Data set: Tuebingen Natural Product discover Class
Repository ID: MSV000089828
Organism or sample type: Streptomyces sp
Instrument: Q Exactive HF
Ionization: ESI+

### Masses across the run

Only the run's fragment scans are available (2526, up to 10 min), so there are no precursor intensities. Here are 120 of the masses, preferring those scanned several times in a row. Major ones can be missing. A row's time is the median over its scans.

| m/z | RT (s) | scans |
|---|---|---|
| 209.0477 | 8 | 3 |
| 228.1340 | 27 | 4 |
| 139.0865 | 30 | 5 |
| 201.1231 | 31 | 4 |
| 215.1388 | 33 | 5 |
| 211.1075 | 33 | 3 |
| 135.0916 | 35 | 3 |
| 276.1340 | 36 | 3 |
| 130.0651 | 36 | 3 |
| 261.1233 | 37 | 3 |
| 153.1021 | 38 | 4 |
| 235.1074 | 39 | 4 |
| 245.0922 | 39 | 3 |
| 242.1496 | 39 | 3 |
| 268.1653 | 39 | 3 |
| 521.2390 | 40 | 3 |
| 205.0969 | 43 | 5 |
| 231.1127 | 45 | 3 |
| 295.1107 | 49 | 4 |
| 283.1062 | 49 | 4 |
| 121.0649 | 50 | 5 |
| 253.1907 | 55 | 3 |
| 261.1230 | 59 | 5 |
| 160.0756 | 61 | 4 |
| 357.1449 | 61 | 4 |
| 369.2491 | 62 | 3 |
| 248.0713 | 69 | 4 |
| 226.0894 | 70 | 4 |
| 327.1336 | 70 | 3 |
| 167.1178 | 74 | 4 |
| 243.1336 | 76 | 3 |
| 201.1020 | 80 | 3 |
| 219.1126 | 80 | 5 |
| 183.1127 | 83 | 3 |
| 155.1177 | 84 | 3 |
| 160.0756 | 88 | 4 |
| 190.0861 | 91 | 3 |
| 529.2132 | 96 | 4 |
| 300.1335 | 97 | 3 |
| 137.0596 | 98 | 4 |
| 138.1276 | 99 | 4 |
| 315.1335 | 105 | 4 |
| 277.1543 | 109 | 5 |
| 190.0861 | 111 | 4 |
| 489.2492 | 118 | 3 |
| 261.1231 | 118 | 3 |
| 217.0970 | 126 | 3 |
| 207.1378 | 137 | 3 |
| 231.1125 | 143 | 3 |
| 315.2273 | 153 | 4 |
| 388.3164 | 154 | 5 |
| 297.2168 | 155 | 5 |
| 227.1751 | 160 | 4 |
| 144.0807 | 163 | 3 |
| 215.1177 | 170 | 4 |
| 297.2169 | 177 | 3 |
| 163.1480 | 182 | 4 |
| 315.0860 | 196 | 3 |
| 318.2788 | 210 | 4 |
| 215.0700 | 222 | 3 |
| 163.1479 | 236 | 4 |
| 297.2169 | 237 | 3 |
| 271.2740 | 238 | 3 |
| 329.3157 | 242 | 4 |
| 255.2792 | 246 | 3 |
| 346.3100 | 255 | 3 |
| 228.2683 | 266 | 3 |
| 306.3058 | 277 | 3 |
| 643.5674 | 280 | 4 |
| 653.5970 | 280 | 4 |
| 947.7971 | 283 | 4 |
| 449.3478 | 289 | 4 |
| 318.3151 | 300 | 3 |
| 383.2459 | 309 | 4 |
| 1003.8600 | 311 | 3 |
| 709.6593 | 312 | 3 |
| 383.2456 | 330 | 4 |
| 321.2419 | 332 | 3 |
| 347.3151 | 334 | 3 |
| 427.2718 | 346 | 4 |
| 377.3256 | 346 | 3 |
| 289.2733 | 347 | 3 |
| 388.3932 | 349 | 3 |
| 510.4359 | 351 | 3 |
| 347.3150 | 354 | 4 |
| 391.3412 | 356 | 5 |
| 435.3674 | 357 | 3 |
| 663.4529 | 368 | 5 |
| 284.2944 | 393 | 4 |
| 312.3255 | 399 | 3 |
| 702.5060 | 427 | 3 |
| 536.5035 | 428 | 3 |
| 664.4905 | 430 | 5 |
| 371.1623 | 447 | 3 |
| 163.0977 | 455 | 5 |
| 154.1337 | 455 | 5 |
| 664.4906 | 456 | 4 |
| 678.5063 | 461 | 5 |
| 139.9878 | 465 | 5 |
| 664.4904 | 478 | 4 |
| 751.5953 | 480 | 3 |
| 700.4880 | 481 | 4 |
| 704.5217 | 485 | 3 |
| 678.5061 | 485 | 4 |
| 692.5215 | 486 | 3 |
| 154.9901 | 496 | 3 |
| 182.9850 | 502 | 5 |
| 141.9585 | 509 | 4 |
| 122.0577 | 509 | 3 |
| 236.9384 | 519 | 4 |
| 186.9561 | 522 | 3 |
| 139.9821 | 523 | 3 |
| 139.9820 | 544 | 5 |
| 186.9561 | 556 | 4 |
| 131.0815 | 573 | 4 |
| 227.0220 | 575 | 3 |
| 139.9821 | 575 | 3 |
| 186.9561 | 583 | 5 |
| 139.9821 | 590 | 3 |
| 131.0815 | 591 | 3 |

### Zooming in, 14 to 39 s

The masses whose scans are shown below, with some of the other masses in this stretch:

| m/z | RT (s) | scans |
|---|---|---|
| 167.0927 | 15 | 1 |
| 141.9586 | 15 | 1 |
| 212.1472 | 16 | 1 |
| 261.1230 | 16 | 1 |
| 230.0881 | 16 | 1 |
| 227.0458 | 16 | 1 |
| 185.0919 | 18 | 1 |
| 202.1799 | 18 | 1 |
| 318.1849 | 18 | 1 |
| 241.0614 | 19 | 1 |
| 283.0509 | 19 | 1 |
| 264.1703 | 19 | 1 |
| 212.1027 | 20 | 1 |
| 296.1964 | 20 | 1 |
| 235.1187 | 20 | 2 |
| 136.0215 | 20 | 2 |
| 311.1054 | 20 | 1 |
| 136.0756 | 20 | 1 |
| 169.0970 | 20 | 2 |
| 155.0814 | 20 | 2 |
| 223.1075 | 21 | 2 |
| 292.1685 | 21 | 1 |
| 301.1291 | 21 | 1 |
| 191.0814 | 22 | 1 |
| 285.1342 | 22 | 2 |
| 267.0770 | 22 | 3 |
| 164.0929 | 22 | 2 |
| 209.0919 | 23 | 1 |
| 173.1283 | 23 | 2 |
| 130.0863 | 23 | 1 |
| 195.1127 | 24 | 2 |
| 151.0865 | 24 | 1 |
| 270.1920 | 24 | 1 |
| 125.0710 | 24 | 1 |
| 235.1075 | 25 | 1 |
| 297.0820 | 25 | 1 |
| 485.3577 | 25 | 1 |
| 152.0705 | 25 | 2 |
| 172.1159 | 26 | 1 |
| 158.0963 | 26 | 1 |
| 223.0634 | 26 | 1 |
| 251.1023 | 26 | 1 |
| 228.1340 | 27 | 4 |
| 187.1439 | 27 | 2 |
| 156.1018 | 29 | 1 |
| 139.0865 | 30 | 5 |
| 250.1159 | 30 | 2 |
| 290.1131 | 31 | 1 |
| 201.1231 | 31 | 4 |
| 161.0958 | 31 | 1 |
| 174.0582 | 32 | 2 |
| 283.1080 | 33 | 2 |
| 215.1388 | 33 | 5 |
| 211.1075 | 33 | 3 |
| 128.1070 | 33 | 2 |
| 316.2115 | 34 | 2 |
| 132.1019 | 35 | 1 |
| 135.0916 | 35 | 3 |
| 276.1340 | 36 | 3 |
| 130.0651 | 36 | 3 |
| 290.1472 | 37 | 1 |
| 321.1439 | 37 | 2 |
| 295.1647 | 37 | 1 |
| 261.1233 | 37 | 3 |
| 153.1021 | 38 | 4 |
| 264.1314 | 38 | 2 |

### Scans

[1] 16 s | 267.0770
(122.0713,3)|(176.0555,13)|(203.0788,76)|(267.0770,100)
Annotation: Ion C10H16N2NaO3S+, likely [M+Na]+ of C10H16N2O3S; structure open. Another ion of the same compound would help confirm this. Estimated probability 0.74.
Assigned peaks: 176.0555 C7H9N2NaO2+•; 203.0788 C9H12N2NaO2+ (loss of CH4OS); 267.0770 precursor

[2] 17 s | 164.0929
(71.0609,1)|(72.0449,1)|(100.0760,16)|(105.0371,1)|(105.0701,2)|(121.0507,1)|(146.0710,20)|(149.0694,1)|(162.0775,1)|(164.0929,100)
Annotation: Mass differences fit CH2O2 + H2O to 100.0760. By mass alone: 105.0701 C8H9+, 100.0760 C5H10NO+, 72.0449 C3H6NO+.

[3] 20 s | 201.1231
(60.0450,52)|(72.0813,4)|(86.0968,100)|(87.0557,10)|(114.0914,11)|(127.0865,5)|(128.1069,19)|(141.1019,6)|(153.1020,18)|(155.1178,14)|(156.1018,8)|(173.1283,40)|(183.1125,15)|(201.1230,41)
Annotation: Ion C9H17N2O3+, likely [M+H]+ of C9H16N2O3; structure open. Estimated probability 0.90.
Assigned peaks: 60.0450 C2H6NO+ (loss of C7H11NO2); 72.0813 C4H10N+ (loss of C5H7NO3); 86.0968 C5H12N+ (loss of C4H5NO3); 87.0557 C3H7N2O+ (loss of C6H10O2); 114.0914 C6H12NO+ (loss of C3H5NO2); 127.0865 C6H11N2O+ (loss of C3H6O2); 128.1069 C7H14NO+ (loss of C2H3NO2); 141.1019 C7H13N2O+ (loss of C2H4O2); 153.1020 C8H13N2O+ (loss of CH4O2); 155.1178 C8H15N2O+ (loss of CH2O2); 156.1018 C8H14NO2+ (loss of CH3NO); 173.1283 C8H17N2O2+ (loss of CO); 183.1125 C9H15N2O2+ (loss of H2O); 201.1230 precursor

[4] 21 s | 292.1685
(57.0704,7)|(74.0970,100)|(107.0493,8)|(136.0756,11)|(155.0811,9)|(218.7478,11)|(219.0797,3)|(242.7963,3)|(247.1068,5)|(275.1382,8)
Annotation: By mass alone: 136.0756 C8H10NO+, 107.0493 C7H7O+.

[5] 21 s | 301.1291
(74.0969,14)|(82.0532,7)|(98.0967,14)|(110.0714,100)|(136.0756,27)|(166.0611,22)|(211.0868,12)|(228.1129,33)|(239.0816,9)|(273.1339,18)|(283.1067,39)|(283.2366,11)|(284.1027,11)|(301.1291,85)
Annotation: Ion C15H17N4O3+, likely [M+H]+ of C15H16N4O3; structure open. Estimated probability 0.84.
Possible structures (probability): YH dipeptide, NC(Cc1ccc(O)cc1)C(=O)NC(Cc1cnc[nH]1)C(=O)O as [M+H-H2O]+ (0.14); O=C1NC(Cc2cnc[nH]2)C(=O)NC1Cc1ccc(O)cc1 as [M+H]+ (in silico) (0.11); something else (0.75)
Assigned peaks: 98.0967 C6H12N+; 110.0714 C5H8N3+ (loss of C10H9NO3); 136.0756 C8H10NO+ (loss of C7H7N3O2); 166.0611 C7H8N3O2+ (loss of C8H9NO); 211.0868 C13H11N2O+ (loss of C2H6N2O2); 228.1129 C13H14N3O+ (loss of C2H3NO2); 239.0816 C14H11N2O2+ (loss of CH6N2O); 273.1339 C14H17N4O2+ (loss of CO); 284.1027 C15H14N3O3+ (loss of NH3); 301.1291 precursor

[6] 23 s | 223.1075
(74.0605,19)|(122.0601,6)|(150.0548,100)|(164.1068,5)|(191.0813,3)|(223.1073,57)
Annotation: The ion is C11H15N2O3+. Estimated probability 1.00.
Assigned peaks: 74.0605 C3H8NO+ (loss of C8H7NO2); 122.0601 C7H8NO+ (loss of C4H7NO2); 150.0548 C8H8NO2+ (loss of C3H7NO); 164.1068 C10H14NO+ (loss of CHNO2); 223.1073 precursor

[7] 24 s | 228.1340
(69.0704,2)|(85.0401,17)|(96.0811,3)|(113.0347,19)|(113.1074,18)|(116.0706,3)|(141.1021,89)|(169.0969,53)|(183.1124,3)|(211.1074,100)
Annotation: Ion C10H18N3O3+, likely [M+H]+ of C10H17N3O3; structure open. Estimated probability 0.90. Class: Carboxylic acids and derivatives.
Possible structures for C10H17N3O3 [M+H]+ (probability): Cordycedipeptide A, CCC(C)C1NC(=O)C(CC(N)=O)NC1=O (0.39); CC(C)CC1NC(=O)C(CC(N)=O)NC1=O (0.20); something else (0.41)
Assigned peaks: 85.0401 C3H5N2O+ (loss of C7H13NO2); 113.0347 C4H5N2O2+ (loss of C6H13NO); 113.1074 C6H13N2+ (loss of C4H5NO3); 141.1021 C7H13N2O+ (loss of C3H5NO2); 169.0969 C8H13N2O2+ (loss of C2H5NO); 211.1074 C10H15N2O3+ (loss of NH3)

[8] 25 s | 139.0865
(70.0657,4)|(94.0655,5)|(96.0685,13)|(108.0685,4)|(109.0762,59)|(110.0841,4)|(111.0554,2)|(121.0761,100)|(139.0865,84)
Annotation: Ion C7H11N2O+, likely [M+H]+ of C7H10N2O; structure open. Estimated probability 0.93.
Possible structures for C7H10N2O [M+H]+ (probability): 2-(3-methylpyrazin-2-yl)ethanol, Cc1nccnc1CCO (0.30); 2-(6-methylpyrazin-2-yl)ethanol, Cc1cncc(CCO)n1 (0.21); 2-(5-methylpyrazin-2-yl)ethanol, Cc1cnc(CCO)cn1 (0.05); 3-(2-methyl-1H-imidazol-5-yl)prop-2-en-1-ol, Cc1ncc(C=CCO)[nH]1 (0.03); something else (0.41)
Assigned peaks: 94.0655 C6H8N+ (loss of CH3NO); 109.0762 C6H9N2+ (loss of CH2O); 121.0761 C7H9N2+ (loss of H2O); 139.0865 precursor

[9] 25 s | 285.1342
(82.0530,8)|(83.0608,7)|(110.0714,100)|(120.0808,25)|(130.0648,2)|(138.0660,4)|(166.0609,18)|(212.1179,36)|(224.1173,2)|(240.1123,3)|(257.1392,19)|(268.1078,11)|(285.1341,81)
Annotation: [M+H]+ of C15H16N4O2; probably CYCLO(-HIS-PHE), O=C1NC(Cc2cnc[nH]2)C(=O)NC1Cc1ccccc1 or a near isomer. Estimated probability 0.71. Class: Carboxylic acids and derivatives.
Assigned peaks: 83.0608 C4H7N2+; 110.0714 C5H8N3+ (loss of C10H9NO2); 120.0808 C8H10N+ (loss of C7H7N3O2); 166.0609 C7H8N3O2+ (loss of C8H9N); 212.1179 C13H14N3+ (loss of C2H3NO2); 257.1392 C14H17N4O+ (loss of CO); 268.1078 C15H14N3O2+ (loss of NH3); 285.1341 precursor

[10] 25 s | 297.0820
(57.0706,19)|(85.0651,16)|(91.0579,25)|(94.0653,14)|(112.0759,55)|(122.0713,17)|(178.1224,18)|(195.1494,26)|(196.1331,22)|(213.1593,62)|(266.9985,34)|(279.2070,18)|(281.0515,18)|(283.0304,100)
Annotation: By mass alone: 122.0713 C6H8N3+, 112.0759 C6H10NO+, 94.0653 C6H8N+, 85.0651 C5H9O+.

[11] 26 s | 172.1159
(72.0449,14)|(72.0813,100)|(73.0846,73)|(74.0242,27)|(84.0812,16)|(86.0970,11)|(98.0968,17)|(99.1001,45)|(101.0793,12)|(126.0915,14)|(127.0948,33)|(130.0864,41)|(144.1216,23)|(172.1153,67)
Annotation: Ion C8H15N2O2+, likely [M+H]+ of C8H14N2O2; structure open. What was isolated is the M+1 isotope of that ion. Estimated probability 0.85.

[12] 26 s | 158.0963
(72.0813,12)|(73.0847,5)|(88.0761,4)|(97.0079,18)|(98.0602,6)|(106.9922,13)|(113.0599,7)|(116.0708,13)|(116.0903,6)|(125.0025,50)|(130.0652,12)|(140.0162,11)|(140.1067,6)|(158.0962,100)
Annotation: Mass differences fit C2H4 to 130.0652. By mass alone: 130.0652 C9H8N+. Possible markers: 130.0652 (indole methylene).

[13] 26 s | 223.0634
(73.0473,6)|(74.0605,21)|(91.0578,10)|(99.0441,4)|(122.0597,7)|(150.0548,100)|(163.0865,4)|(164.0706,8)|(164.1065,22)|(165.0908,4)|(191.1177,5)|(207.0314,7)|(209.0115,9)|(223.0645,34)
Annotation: By mass alone: 122.0597 C7H8NO+.

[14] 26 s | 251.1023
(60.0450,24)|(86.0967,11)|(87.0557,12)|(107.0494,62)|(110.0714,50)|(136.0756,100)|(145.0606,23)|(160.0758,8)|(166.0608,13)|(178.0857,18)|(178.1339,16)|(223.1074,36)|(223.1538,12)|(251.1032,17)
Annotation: Ion C12H15N2O4+, likely [M+H]+ of C12H14N2O4; structure open. Estimated probability 0.86.
Possible structures (probability): Cyclo-(D-seryl-tyrosyl), O=C1NC(Cc2ccc(O)cc2)C(=O)NC1CO as [M+H]+ (0.46); Ser-Tyr, NC(CO)C(=O)NC(Cc1ccc(O)cc1)C(=O)O as [M+H-H2O]+ (0.05); something else (0.49)
Assigned peaks: 60.0450 C2H6NO+ (loss of C10H9NO3); 87.0557 C3H7N2O+ (loss of C9H8O3); 107.0494 C7H7O+ (loss of C5H8N2O3); 136.0756 C8H10NO+ (loss of C4H5NO3); 145.0606 C5H9N2O3+ (loss of C7H6O); 160.0758 C10H10NO+ (loss of C2H5NO3); 178.0857 C10H12NO2+ (loss of C2H3NO2); 223.1074 C11H15N2O3+ (loss of CO); 251.1032 precursor

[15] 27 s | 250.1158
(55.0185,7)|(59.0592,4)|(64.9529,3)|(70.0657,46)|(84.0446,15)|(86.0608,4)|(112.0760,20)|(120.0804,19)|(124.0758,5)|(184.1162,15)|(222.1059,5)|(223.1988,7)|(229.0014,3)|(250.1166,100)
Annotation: Elutes with scan 7, and the two masses fit one molecule, C10H17N3O3, as [M+H]+ there and [M+Na]+ here. The ion is then C10H17N3NaO3+.
Assigned peaks: 55.0185 C3H3O+ (loss of C7H14N3NaO2); 70.0657 C4H8N+ (loss of C6H9N2NaO3); 84.0446 C4H6NO+ (loss of C6H11N2NaO2); 86.0608 C4H8NO+ (loss of C6H9N2NaO2); 112.0760 C6H10NO+ (loss of C4H7N2NaO2); 120.0804 C8H10N+ (loss of C2H7N2NaO3); 124.0758 C7H10NO+ (loss of C3H7N2NaO2); 250.1166 precursor

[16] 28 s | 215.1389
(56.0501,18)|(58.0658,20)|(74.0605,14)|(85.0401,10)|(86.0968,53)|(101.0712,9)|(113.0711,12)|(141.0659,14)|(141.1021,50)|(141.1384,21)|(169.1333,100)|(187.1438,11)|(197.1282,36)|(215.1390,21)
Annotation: Ion C10H19N2O3+, likely [M+H]+ of C10H18N2O3; structure open. Estimated probability 0.99.
Possible structures for C10H18N2O3 [M+H]+ (probability): CC(C)CC1NC(=O)C(C(C)O)NC1=O (0.20); 3-butan-2-yl-6-(1-hydroxyethyl)piperazine-2,5-dione, CCC(C)C1NC(=O)C(C(C)O)NC1=O (in silico) (0.08); something else (0.72)
Assigned peaks: 56.0501 C3H6N+ (loss of C7H13NO3); 58.0658 C3H8N+ (loss of C7H11NO3); 74.0605 C3H8NO+ (loss of C7H11NO2); 85.0401 C3H5N2O+ (loss of C7H14O2); 86.0968 C5H12N+ (loss of C5H7NO3); 101.0712 C4H9N2O+ (loss of C6H10O2); 113.0711 C5H9N2O+ (loss of C5H10O2); 141.0659 C6H9N2O2+ (loss of C4H10O); 141.1021 C7H13N2O+ (loss of C3H6O2); 141.1384 C8H17N2+ (loss of C2H2O3); 169.1333 C9H17N2O+ (loss of CH2O2); 187.1438 C9H19N2O2+ (loss of CO); 197.1282 C10H17N2O2+ (loss of H2O); 215.1390 precursor

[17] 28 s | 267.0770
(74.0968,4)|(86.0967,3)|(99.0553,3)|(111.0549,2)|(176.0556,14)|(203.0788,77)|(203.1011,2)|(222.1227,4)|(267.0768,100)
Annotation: Ion C10H16N2NaO3S+, likely [M+Na]+ of C10H16N2O3S; structure open. Another ion of the same compound would help confirm this. Estimated probability 0.91.
Assigned peaks: 74.0968 C4H12N+ (loss of C6H4NNaO3S); 99.0553 C4H7N2O+ (loss of C6H9NaO2S); 176.0556 C7H9N2NaO2+•; 203.0788 C9H12N2NaO2+ (loss of CH4OS); 267.0768 precursor

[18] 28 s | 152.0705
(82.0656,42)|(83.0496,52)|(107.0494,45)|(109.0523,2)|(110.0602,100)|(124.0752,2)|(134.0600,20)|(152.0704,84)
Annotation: The ion is C8H10NO2+. Estimated probability 1.00.
Assigned peaks: 82.0656 C5H8N+ (loss of C3H2O2); 83.0496 C5H7O+ (loss of C3H3NO); 107.0494 C7H7O+ (loss of CH3NO); 110.0602 C6H8NO+ (loss of C2H2O); 134.0600 C8H8NO+ (loss of H2O); 152.0704 precursor

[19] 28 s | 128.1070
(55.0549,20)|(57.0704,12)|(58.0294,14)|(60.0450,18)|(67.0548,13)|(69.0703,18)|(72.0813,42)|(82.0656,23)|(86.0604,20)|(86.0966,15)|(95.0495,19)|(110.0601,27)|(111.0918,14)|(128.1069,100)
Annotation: The ion is C7H14NO+. This scan alone may not settle the call. Estimated probability 0.96.
Assigned peaks: 55.0549 C4H7+ (loss of C3H7NO); 57.0704 C4H9+ (loss of C3H5NO); 58.0294 C2H4NO+ (loss of C5H10); 60.0450 C2H6NO+ (loss of C5H8); 67.0548 C5H7+ (loss of C2H7NO); 69.0703 C5H9+ (loss of C2H5NO); 72.0813 C4H10N+ (loss of C3H4O); 82.0656 C5H8N+ (loss of C2H6O); 86.0604 C4H8NO+ (loss of C3H6); 86.0966 C5H12N+ (loss of C2H2O); 128.1069 precursor

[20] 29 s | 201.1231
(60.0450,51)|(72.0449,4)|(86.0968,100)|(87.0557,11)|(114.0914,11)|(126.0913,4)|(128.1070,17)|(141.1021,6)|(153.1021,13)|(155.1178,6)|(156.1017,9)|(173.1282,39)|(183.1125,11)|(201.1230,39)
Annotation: Ion C9H17N2O3+, likely [M+H]+ of C9H16N2O3; structure open. Estimated probability 0.90.
Assigned peaks: 60.0450 C2H6NO+ (loss of C7H11NO2); 86.0968 C5H12N+ (loss of C4H5NO3); 87.0557 C3H7N2O+ (loss of C6H10O2); 114.0914 C6H12NO+ (loss of C3H5NO2); 126.0913 C7H12NO+ (loss of C2H5NO2); 128.1070 C7H14NO+ (loss of C2H3NO2); 141.1021 C7H13N2O+ (loss of C2H4O2); 153.1021 C8H13N2O+ (loss of CH4O2); 155.1178 C8H15N2O+ (loss of CH2O2); 156.1017 C8H14NO2+ (loss of CH3NO); 173.1282 C8H17N2O2+ (loss of CO); 183.1125 C9H15N2O2+ (loss of H2O); 201.1230 precursor

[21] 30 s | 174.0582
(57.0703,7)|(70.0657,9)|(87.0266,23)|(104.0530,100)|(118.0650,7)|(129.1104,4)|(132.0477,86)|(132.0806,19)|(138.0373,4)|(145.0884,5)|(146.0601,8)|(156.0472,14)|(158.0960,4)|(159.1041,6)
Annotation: Ion C7H12NO2S+, likely [M+H]+ of C7H11NO2S; structure open. Estimated probability 0.82.
Possible structures for C7H11NO2S [M+H]+ (probability): N-[(3R,4S)-4-methyl-2-oxothiolan-3-yl]acetamide, CC(=O)NC1C(=O)SCC1C (0.24); something else (0.76)
Assigned peaks: 57.0703 C4H9+ (loss of C3H3NO2S); 70.0657 C4H8N+ (loss of C3H4O2S); 87.0266 C4H7S+ (loss of C3H5NO2); 104.0530 C4H10NS+ (loss of C3H2O2); 132.0477 C5H10NOS+ (loss of C2H2O); 156.0472 C7H10NOS+ (loss of H2O)

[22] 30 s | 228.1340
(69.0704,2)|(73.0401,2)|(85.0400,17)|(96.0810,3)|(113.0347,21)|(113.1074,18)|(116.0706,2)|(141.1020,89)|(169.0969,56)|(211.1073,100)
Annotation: Ion C10H18N3O3+, likely [M+H]+ of C10H17N3O3; structure open. Estimated probability 0.90. Class: Carboxylic acids and derivatives.
Possible structures for C10H17N3O3 [M+H]+ (probability): Cordycedipeptide A, CCC(C)C1NC(=O)C(CC(N)=O)NC1=O (0.39); CC(C)CC1NC(=O)C(CC(N)=O)NC1=O (0.20); something else (0.41)
Assigned peaks: 85.0400 C3H5N2O+ (loss of C7H13NO2); 113.0347 C4H5N2O2+ (loss of C6H13NO); 113.1074 C6H13N2+ (loss of C4H5NO3); 141.1020 C7H13N2O+ (loss of C3H5NO2); 169.0969 C8H13N2O2+ (loss of C2H5NO); 211.1073 C10H15N2O3+ (loss of NH3)

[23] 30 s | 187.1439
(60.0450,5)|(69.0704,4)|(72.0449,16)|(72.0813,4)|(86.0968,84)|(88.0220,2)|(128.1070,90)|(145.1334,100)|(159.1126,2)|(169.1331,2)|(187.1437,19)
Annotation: Level 2: N-(5-acetamidopentyl)acetamide | C9H18N2O2 | [M+H]+ | CC(=O)NCCCCCNC(C)=O.
Assigned peaks: 60.0450 C2H6NO+ (loss of C7H13NO); 69.0704 C5H9+ (loss of C4H10N2O2); 72.0449 C3H6NO+ (loss of C6H13NO); 86.0968 C5H12N+ (loss of C4H7NO2); 128.1070 C7H14NO+ (*CCCCCNC(C)=O); 145.1334 C7H17N2O+ (loss of C2H2O); 187.1437 precursor

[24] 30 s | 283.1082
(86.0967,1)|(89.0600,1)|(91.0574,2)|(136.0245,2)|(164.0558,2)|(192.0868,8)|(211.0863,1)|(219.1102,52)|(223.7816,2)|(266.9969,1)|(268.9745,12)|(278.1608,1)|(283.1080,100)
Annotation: Ion C11H20N2NaO3S+, likely [M+Na]+ of C11H20N2O3S; structure open. Another ion of the same compound would help confirm this. Estimated probability 0.91.
Assigned peaks: 219.1102 C10H16N2NaO2+ (loss of CH4OS); 283.1080 precursor

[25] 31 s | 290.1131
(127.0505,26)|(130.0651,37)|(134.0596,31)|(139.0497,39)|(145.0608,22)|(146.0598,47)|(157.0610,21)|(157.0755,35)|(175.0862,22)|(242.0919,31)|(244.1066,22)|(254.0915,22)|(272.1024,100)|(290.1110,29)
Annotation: [M+H]+ of C14H15N3O4; a weak lead is O=C1NC(CO)C(=O)N2C1CC1(O)c3ccccc3NC21 or something close to it. Estimated probability 0.51. Class: Indoles and derivatives.
Possible structures for C14H15N3O4 [M+H]+ (probability): O=C1NC(CO)C(=O)N2C1CC1(O)c3ccccc3NC21 (0.38); something else (0.62)
Assigned peaks: 127.0505 C5H7N2O2+ (loss of C9H9NO2); 130.0651 C9H8N+ (loss of C5H8N2O4); 134.0596 C8H8NO+ (loss of C6H8N2O3); 139.0497 C6H7N2O2+ (loss of C8H9NO2); 145.0608 C5H9N2O3+ (loss of C9H7NO); 146.0598 C9H8NO+ (loss of C5H8N2O3); 157.0610 C6H9N2O3+ (loss of C8H7NO); 157.0755 C10H9N2+ (loss of C4H7NO4); 175.0862 C10H11N2O+ (loss of C4H5NO3); 242.0919 C13H12N3O2+ (loss of CH4O2); 272.1024 C14H14N3O3+ (loss of H2O); 290.1110 precursor

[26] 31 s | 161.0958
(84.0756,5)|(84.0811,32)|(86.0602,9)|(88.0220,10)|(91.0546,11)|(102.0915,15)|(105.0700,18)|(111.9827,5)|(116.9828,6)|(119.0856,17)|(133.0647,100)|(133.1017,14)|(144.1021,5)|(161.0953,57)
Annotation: Mass differences fit CO to 133.1017, C2H4 to 133.0647, C2H2O to 119.0856. By mass alone: 133.1017 C10H13+, 119.0856 C9H11+, 105.0700 C8H9+, 91.0546 C7H7+, 84.0811 C5H10N+. Possible markers: 84.0811 (lysine or pipecolate immonium).

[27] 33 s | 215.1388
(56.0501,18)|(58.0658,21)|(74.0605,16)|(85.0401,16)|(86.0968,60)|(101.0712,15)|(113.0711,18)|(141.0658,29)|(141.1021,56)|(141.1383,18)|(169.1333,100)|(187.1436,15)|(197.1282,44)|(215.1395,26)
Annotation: Ion C10H19N2O3+, likely [M+H]+ of C10H18N2O3; structure open. Estimated probability 0.99.
Possible structures for C10H18N2O3 [M+H]+ (probability): CC(C)CC1NC(=O)C(C(C)O)NC1=O (0.20); 3-butan-2-yl-6-(1-hydroxyethyl)piperazine-2,5-dione, CCC(C)C1NC(=O)C(C(C)O)NC1=O (in silico) (0.08); something else (0.72)
Assigned peaks: 56.0501 C3H6N+ (loss of C7H13NO3); 58.0658 C3H8N+ (loss of C7H11NO3); 74.0605 C3H8NO+ (loss of C7H11NO2); 85.0401 C3H5N2O+ (loss of C7H14O2); 86.0968 C5H12N+ (loss of C5H7NO3); 101.0712 C4H9N2O+ (loss of C6H10O2); 113.0711 C5H9N2O+ (loss of C5H10O2); 141.0658 C6H9N2O2+ (loss of C4H10O); 141.1021 C7H13N2O+ (loss of C3H6O2); 141.1383 C8H17N2+ (loss of C2H2O3); 169.1333 C9H17N2O+ (loss of CH2O2); 187.1436 C9H19N2O2+ (loss of CO); 197.1282 C10H17N2O2+ (loss of H2O); 215.1395 precursor

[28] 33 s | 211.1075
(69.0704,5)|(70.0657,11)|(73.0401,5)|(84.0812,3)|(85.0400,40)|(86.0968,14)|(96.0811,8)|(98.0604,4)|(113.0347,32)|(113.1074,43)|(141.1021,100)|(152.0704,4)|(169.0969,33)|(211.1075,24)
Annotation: The ion is C10H15N2O3+. Estimated probability 0.99. Class: Carboxylic acids and derivatives.
Assigned peaks: 69.0704 C5H9+ (loss of C5H6N2O3); 70.0657 C4H8N+ (loss of C6H7NO3); 73.0401 C2H5N2O+ (loss of C8H10O2); 85.0400 C3H5N2O+ (loss of C7H10O2); 86.0968 C5H12N+ (loss of C5H3NO3); 96.0811 C6H10N+ (loss of C4H5NO3); 113.0347 C4H5N2O2+ (loss of C6H10O); 113.1074 C6H13N2+ (loss of C4H2O3); 141.1021 C7H13N2O+ (loss of C3H2O2); 169.0969 C8H13N2O2+ (loss of C2H2O); 211.1075 precursor

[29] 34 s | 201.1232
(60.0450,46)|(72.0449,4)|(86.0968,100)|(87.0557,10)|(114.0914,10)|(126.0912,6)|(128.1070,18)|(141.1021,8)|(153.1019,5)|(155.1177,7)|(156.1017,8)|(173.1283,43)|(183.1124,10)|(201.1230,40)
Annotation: Ion C9H17N2O3+, likely [M+H]+ of C9H16N2O3; structure open. Estimated probability 0.90.
Assigned peaks: 60.0450 C2H6NO+ (loss of C7H11NO2); 86.0968 C5H12N+ (loss of C4H5NO3); 87.0557 C3H7N2O+ (loss of C6H10O2); 114.0914 C6H12NO+ (loss of C3H5NO2); 126.0912 C7H12NO+ (loss of C2H5NO2); 128.1070 C7H14NO+ (loss of C2H3NO2); 141.1021 C7H13N2O+ (loss of C2H4O2); 153.1019 C8H13N2O+ (loss of CH4O2); 155.1177 C8H15N2O+ (loss of CH2O2); 156.1017 C8H14NO2+ (loss of CH3NO); 173.1283 C8H17N2O2+ (loss of CO); 183.1124 C9H15N2O2+ (loss of H2O); 201.1230 precursor

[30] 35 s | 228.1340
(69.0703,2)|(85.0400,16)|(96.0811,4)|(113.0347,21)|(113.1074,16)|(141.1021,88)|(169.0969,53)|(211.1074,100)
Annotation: Ion C10H18N3O3+, likely [M+H]+ of C10H17N3O3; structure open. Estimated probability 0.90.
Possible structures for C10H17N3O3 [M+H]+ (probability): Cordycedipeptide A, CCC(C)C1NC(=O)C(CC(N)=O)NC1=O (0.39); CC(C)CC1NC(=O)C(CC(N)=O)NC1=O (0.20); something else (0.41)
Assigned peaks: 85.0400 C3H5N2O+ (loss of C7H13NO2); 113.0347 C4H5N2O2+ (loss of C6H13NO); 113.1074 C6H13N2+ (loss of C4H5NO3); 141.1021 C7H13N2O+ (loss of C3H5NO2); 169.0969 C8H13N2O2+ (loss of C2H5NO); 211.1074 C10H15N2O3+ (loss of NH3)

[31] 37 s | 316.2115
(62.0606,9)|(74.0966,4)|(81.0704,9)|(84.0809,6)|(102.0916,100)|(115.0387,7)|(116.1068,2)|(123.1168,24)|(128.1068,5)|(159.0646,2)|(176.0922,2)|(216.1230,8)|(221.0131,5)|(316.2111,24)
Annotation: [M+H]+ of C16H29NO5; a weak lead is COC(=O)CCC(=O)OCCN1C(C)(C)CC(O)CC1(C)C or something close to it. Estimated probability 0.52.
Possible structures for C16H29NO5 [M+H]+ (probability): COC(=O)CCC(=O)OCCN1C(C)(C)CC(O)CC1(C)C (0.32); C=C(CC(=O)OC)OOCCN1C(C)(C)CC(O)CC1(C)C (0.06); COC(=O)CCC(=O)OCCN1C(C)(C)CCC(O)C1(C)C (0.05); COC(=O)CCC(=O)OC1CC(C)(C)N(CCO)C(C)(C)C1 (in silico) (0.03); something else (0.54)
Assigned peaks: 62.0606 C2H8NO+; 74.0966 C4H12N+; 81.0704 C6H9+; 84.0809 C5H10N+; 102.0916 C5H12NO+; 115.0387 C5H7O3+; 123.1168 C9H15+ (loss of C7H15NO5); 128.1068 C7H14NO+ (loss of C9H16O4); 216.1230 C10H18NO4+ (loss of C6H12O); 316.2111 precursor

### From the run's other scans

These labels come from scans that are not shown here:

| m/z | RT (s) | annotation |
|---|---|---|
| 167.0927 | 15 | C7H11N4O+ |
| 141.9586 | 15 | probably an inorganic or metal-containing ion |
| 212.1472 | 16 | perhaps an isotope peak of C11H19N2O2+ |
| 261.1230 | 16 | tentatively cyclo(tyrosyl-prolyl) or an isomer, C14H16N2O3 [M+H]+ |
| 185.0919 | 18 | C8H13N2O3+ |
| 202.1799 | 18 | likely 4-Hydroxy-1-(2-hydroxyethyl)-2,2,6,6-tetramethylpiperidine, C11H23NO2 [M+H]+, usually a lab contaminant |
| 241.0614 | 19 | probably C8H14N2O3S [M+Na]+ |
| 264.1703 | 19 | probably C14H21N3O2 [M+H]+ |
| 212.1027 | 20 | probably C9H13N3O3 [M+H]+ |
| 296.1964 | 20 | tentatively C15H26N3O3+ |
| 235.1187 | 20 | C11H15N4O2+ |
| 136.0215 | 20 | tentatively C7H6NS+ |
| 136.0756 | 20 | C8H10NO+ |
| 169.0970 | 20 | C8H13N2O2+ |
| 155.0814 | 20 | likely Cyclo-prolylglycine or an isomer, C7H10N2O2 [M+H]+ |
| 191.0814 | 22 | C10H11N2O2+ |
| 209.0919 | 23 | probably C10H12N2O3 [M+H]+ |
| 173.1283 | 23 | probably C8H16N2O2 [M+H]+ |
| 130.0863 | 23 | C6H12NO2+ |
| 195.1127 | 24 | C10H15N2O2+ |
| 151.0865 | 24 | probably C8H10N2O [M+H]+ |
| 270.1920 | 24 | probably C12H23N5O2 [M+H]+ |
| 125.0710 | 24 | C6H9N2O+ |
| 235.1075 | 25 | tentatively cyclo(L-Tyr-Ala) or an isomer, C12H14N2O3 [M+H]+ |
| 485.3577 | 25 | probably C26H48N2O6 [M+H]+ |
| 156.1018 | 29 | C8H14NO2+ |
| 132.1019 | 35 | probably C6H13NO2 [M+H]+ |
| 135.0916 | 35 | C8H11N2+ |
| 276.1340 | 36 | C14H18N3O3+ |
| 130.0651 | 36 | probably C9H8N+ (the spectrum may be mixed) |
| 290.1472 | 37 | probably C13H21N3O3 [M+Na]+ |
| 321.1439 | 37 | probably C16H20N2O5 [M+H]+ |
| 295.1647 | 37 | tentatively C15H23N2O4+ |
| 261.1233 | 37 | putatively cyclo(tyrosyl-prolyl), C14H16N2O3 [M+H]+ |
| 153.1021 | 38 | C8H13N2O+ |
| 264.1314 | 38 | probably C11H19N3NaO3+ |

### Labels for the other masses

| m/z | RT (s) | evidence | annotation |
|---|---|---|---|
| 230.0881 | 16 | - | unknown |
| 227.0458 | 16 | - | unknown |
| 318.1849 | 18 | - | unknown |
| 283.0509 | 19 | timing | probably [M+K]+ of the molecule that gives 267.0770 (C10H16N2O3S) |
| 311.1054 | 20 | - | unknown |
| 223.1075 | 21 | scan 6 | C11H15N2O3+ |
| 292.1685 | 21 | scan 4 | unknown |
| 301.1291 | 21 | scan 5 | probably C15H16N4O3 [M+H]+ |
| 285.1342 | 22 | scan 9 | likely CYCLO(-HIS-PHE) or an isomer, C15H16N4O2 [M+H]+ |
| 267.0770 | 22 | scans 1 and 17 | probably C10H16N2O3S [M+Na]+ |
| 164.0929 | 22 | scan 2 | unknown |
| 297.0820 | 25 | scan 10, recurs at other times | unknown (perhaps background, or a peak's tail) |
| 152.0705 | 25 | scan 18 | C8H10NO2+ |
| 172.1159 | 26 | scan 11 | perhaps an isotope peak of C8H15N2O2+ |
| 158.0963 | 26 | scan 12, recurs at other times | unknown (perhaps background, or a peak's tail) |
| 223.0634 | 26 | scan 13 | unknown |
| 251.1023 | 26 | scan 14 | probably C12H14N2O4 [M+H]+ |
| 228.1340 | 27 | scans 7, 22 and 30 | probably C10H17N3O3 [M+H]+ |
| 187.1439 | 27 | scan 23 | putatively N-(5-acetamidopentyl)acetamide, C9H18N2O2 [M+H]+ |
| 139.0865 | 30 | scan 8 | probably C7H10N2O [M+H]+ |
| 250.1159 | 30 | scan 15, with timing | probably [M+Na]+ of the molecule that gives 228.1340 (C10H17N3O3) |
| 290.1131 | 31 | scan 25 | tentatively O=C1NC(CO)C(=O)N2C1CC1(O)c3ccccc3NC21 or an isomer, C14H15N3O4 [M+H]+ |
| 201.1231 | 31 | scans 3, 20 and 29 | probably C9H16N2O3 [M+H]+ |
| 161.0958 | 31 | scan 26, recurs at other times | unknown (perhaps background, or a peak's tail) |
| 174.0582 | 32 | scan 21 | probably C7H11NO2S [M+H]+ |
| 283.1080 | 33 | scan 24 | probably C11H20N2O3S [M+Na]+ |
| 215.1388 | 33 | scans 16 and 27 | probably C10H18N2O3 [M+H]+ |
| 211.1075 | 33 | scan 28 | C10H15N2O3+ |
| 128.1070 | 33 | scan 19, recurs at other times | probably C7H14NO+ (perhaps background, or a peak's tail) |
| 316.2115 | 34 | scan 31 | tentatively COC(=O)CCC(=O)OCCN1C(C)(C)CC(O)CC1(C)C or an isomer, C16H29NO5 [M+H]+, usually a lab contaminant |

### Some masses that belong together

- At 22 s, 2 masses probably come from one molecule, C10H16N2O3S: 267.0770 [M+Na]+ and 283.0509 [M+K]+.
- At 27 s, 2 masses probably come from one molecule, C10H17N3O3: 228.1340 [M+H]+ and 250.1159 [M+Na]+.